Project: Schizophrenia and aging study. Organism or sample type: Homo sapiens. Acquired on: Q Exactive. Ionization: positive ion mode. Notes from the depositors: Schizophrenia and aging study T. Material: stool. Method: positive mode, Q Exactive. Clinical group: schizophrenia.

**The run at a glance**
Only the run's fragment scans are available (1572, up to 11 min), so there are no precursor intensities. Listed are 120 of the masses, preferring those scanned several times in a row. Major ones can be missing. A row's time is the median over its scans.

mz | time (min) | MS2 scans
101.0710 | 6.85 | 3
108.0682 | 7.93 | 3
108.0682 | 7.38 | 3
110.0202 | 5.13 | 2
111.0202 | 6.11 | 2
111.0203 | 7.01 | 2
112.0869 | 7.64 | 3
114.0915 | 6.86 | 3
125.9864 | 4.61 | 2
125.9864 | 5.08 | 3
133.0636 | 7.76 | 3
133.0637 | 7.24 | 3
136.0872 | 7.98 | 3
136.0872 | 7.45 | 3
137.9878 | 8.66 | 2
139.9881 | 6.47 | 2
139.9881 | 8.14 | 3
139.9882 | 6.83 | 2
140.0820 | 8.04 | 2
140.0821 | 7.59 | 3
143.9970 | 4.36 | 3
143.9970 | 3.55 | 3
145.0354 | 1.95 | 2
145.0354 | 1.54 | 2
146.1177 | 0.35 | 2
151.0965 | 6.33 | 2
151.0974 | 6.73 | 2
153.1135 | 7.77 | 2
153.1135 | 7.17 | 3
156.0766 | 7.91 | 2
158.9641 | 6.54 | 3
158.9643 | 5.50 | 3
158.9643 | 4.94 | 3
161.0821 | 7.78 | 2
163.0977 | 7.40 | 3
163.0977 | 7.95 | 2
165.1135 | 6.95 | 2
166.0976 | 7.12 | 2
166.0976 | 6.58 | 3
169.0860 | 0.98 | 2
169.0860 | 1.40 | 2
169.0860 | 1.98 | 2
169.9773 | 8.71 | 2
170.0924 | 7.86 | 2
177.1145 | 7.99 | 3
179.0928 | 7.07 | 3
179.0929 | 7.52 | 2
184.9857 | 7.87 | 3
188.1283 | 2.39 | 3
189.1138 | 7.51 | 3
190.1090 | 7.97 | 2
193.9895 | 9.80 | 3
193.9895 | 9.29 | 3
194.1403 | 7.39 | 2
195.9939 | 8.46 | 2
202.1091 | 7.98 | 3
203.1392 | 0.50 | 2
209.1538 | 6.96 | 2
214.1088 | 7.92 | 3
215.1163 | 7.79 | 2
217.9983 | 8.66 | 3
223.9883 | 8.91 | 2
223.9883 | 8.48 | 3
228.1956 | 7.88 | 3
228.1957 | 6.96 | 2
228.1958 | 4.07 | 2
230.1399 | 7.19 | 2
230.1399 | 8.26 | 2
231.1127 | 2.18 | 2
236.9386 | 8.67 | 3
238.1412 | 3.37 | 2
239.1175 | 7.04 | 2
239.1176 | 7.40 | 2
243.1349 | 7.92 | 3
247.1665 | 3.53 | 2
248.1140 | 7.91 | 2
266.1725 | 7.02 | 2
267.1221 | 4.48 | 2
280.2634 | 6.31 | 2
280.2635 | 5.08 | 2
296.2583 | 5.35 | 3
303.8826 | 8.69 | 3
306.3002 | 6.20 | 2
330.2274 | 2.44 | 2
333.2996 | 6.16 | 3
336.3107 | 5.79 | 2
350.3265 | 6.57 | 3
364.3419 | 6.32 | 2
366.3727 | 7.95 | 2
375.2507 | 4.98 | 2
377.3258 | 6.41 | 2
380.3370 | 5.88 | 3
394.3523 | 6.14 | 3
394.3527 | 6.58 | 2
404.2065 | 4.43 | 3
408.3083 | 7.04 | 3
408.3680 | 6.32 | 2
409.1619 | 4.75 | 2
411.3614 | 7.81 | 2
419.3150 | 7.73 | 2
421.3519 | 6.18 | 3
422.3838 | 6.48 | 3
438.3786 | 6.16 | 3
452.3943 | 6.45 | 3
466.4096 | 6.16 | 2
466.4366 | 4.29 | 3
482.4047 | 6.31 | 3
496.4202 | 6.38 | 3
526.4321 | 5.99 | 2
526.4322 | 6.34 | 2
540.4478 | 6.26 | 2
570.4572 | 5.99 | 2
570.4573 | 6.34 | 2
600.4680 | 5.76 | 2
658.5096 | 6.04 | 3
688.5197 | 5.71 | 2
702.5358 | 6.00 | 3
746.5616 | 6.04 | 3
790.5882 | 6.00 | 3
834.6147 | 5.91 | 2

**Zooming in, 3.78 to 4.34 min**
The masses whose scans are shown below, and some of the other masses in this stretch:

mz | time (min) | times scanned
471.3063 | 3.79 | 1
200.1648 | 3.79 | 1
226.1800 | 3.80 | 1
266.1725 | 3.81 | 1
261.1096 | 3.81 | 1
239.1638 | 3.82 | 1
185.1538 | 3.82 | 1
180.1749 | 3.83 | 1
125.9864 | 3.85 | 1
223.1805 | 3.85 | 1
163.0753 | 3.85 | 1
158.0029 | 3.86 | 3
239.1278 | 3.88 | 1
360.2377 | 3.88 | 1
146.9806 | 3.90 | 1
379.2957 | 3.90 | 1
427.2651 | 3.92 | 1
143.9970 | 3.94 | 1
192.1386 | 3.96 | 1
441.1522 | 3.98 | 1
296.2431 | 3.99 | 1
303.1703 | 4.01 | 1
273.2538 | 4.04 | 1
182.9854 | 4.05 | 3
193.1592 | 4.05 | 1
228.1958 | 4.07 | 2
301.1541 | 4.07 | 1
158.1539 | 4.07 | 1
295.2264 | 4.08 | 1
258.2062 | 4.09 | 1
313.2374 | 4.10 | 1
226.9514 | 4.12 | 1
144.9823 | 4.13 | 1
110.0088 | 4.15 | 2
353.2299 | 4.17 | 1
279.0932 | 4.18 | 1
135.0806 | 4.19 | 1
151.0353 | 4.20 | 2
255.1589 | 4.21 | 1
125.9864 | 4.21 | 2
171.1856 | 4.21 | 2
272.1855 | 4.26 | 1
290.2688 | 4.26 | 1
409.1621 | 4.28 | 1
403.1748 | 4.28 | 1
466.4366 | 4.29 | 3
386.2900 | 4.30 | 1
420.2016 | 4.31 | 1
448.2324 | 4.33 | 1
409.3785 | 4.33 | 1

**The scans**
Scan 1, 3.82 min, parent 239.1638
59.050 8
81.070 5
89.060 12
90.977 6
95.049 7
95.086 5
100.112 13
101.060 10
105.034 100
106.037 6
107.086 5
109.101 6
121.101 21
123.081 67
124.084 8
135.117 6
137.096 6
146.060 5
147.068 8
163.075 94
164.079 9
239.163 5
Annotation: Ion formula probably C14H23O3+.
Candidates for C14H22O3 [M+H]+, with the chance of each:
- 2-[(3S,4R)-4-methyl-2-oxo-3-(3-oxobutyl)cyclohexyl]propanal, CC(=O)CCC1C(=O)C(C(C)C=O)CCC1C 0.10
- 2,6-dimethyl-2,6-bis(2-oxopropyl)cyclohexan-1-one, CC(=O)CC1(C)CCCC(C)(CC(C)=O)C1=O 0.06
- none of these 0.84

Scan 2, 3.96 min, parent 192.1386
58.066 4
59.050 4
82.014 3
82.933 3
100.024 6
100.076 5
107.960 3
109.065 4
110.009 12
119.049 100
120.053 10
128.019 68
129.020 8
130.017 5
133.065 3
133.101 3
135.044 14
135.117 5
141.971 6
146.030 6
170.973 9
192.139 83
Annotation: Composition C12H18NO+; not identified further.

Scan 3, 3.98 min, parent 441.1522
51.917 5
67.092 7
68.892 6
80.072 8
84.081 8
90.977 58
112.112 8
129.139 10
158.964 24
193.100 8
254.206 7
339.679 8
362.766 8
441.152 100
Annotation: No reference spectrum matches. No formula scored well. By mass alone: 129.139 C7H17N2+, 112.112 C7H14N+, 84.081 C5H10N+.

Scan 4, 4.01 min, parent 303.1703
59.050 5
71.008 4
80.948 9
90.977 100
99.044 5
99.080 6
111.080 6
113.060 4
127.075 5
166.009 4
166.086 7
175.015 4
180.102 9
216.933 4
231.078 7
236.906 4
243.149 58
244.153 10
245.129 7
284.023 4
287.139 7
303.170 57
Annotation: Composition C17H23N2O3+; not identified further. This scan alone may not settle the call.

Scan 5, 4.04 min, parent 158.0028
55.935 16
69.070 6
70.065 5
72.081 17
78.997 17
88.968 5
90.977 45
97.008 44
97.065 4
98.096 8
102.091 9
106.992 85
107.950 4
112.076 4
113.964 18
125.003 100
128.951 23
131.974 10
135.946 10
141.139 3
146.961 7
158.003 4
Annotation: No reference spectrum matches. No formula scored well.

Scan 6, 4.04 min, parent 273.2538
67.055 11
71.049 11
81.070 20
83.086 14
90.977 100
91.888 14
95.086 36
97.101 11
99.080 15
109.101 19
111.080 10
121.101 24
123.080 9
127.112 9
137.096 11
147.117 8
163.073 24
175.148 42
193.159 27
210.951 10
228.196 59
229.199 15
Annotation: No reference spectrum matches. No formula scored well. Mass differences fit C2H7N to 228.196. By mass alone: 109.101 C8H13+, 99.080 C6H11O+, 95.086 C7H11+, 83.086 C6H11+, 81.070 C6H9+.

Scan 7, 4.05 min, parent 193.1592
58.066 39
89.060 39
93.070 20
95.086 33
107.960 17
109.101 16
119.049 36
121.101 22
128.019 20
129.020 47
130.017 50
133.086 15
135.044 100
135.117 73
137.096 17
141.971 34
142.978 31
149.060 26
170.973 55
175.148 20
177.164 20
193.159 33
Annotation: Ion formula probably C13H21O+. Some main peaks are unassigned, so the spectrum may be mixed.

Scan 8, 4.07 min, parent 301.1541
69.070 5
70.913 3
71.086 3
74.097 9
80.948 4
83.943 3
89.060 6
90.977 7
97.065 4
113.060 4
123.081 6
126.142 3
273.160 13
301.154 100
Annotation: Composition C17H21N2O3+; not identified further. This scan alone may not settle the call.

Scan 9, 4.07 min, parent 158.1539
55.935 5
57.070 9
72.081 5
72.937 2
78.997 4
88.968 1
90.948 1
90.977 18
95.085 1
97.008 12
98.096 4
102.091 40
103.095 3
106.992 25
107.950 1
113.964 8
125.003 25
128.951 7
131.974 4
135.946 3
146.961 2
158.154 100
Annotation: Composition C9H20NO+; not identified further.

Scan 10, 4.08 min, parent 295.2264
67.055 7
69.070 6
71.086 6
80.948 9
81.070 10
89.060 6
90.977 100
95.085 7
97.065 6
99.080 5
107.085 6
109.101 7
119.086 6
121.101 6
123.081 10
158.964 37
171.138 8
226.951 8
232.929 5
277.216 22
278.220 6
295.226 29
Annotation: C18H31O3+; most likely C18H30O3 as [M+H]+. No structure assigned. Some main peaks are unassigned, so the spectrum may be mixed.

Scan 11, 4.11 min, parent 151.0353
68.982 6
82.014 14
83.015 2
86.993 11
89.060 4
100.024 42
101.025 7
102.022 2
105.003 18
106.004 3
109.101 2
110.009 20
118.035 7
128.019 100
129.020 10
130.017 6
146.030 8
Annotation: Likely magnesium adduct ion: MgC5H7N2O2+.

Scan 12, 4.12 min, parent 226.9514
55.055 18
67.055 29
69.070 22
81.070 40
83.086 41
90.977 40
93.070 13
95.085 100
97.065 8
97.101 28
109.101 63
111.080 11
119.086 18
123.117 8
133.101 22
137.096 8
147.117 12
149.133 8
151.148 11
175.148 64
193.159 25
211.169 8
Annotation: Likely salt cluster ion. This scan alone may not settle the call.

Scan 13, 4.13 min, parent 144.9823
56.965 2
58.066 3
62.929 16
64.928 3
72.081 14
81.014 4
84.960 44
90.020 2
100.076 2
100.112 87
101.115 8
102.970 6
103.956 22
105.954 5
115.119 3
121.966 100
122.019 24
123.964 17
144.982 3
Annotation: Likely inorganic or metal-containing ion.

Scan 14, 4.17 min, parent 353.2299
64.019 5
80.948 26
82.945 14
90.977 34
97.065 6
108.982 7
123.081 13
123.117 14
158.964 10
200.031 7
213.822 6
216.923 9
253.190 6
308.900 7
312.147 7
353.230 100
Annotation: Ion formula probably C18H34NaO5+. This scan alone may not settle the call.

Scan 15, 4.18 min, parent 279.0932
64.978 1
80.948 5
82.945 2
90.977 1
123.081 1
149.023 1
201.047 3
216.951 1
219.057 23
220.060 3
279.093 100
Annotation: Ion formula probably C18H16OP+.

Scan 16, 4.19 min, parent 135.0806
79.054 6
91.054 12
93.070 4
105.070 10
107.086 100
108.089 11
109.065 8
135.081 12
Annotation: C9H11O+; most likely C9H10O as [M+H]+. No structure assigned. Likely class: Benzene and substituted derivatives.
Candidates for C9H10O [M+H]+, with the chance of each:
- 3,4-Dimethylbenzaldehyde, Cc1ccc(C=O)cc1C 0.15
- 2,4-Dimethylbenzaldehyde, Cc1ccc(C=O)c(C)c1 0.07
- 3,5-Dimethylbenzaldehyde, Cc1cc(C)cc(C=O)c1 0.04
- none of these 0.74

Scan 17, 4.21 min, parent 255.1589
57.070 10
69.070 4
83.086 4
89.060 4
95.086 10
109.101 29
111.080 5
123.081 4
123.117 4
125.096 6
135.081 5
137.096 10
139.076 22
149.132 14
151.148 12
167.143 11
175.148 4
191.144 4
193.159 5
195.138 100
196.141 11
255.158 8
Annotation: C14H23O4+; most likely C14H22O4 as [M+H]+. No structure assigned.

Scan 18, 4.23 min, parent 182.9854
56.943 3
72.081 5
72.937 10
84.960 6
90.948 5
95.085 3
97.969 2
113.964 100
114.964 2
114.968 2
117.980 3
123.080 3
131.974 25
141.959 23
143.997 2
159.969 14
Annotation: Likely inorganic or metal-containing ion.

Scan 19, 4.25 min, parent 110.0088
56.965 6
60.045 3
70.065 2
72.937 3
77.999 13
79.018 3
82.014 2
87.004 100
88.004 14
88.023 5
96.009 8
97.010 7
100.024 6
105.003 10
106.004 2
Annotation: Likely magnesium adduct ion: MgC3H4NO2+.

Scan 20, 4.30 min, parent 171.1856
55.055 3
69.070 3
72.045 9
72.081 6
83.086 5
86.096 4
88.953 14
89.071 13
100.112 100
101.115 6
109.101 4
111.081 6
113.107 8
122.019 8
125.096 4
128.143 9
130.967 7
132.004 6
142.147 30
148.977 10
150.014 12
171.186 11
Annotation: C10H23N2+; most likely C10H22N2 as [M+H]+. No structure assigned.
Candidates for C10H22N2 [M+H]+, with the chance of each:
- N,N,N',N'-tetraethylethene-1,2-diamine, CCN(C=CN(CC)CC)CC 0.17
- none of these 0.83

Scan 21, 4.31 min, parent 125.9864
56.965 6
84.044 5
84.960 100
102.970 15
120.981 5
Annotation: Likely calcium adduct ion: CaC3H4NO2+.

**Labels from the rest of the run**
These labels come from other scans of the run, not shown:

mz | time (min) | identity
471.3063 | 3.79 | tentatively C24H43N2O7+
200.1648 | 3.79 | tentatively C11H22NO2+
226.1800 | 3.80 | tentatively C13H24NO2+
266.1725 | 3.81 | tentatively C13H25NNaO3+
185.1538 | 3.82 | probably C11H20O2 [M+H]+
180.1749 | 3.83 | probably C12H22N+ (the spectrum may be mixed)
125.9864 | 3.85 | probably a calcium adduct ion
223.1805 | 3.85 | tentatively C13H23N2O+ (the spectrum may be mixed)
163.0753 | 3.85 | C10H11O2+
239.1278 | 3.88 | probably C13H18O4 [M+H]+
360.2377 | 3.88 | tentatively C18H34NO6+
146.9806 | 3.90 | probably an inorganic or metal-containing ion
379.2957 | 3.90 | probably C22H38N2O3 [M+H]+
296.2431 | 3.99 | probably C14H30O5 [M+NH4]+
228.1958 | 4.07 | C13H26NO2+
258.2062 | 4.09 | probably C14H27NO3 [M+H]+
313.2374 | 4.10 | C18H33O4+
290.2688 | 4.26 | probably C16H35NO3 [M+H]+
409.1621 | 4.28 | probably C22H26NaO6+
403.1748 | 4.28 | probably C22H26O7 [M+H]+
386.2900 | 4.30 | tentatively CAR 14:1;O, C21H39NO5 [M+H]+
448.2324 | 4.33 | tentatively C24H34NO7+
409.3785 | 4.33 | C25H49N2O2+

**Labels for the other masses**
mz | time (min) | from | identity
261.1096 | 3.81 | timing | probably [M+Na]+ of the molecule that gives 239.1278 (C13H18O4)
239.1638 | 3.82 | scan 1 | tentatively C14H23O3+
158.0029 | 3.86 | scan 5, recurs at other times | unassigned (perhaps background, or a peak's tail)
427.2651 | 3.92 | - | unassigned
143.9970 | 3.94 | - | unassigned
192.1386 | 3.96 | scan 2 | probably C12H18NO+
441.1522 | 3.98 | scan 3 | unassigned
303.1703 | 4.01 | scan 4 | probably C17H23N2O3+
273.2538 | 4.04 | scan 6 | unassigned
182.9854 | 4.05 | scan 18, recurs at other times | probably an inorganic or metal-containing ion (perhaps background, or a peak's tail)
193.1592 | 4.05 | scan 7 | tentatively C13H21O+ (the spectrum may be mixed)
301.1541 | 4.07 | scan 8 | probably C17H21N2O3+
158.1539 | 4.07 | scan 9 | probably C9H20NO+
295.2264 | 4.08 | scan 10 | probably C18H30O3 [M+H]+ (the spectrum may be mixed)
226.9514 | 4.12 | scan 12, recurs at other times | probably a salt cluster ion (perhaps background, or a peak's tail)
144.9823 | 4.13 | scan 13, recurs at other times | probably an inorganic or metal-containing ion (perhaps background, or a peak's tail)
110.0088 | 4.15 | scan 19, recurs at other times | probably a magnesium adduct ion (perhaps background, or a peak's tail)
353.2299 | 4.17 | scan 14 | tentatively C18H34NaO5+
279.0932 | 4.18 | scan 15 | tentatively C18H16OP+
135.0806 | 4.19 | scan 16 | probably C9H10O [M+H]+
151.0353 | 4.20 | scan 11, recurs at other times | probably a magnesium adduct ion (perhaps background, or a peak's tail)
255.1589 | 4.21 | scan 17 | probably C14H22O4 [M+H]+
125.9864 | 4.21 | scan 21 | probably a calcium adduct ion
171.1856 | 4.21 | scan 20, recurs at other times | probably C10H22N2 [M+H]+ (perhaps background, or a peak's tail)
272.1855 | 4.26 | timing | probably [M+NH4]+ of the molecule that gives 255.1589 (C14H22O4)
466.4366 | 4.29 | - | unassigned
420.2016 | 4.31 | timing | probably [M+NH4]+ of the molecule that gives 403.1748 (C22H26O7)

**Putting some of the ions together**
- At 3.88 min, 2 masses probably come from one molecule, C13H18O4: 239.1278 [M+H]+ and 261.1096 [M+Na]+.
- At 4.21 min, 2 masses probably come from one molecule, C14H22O4: 255.1589 [M+H]+ and 272.1855 [M+NH4]+.
- At 4.28 min, 2 masses probably come from one molecule, C22H26O7: 403.1748 [M+H]+ and 420.2016 [M+NH4]+.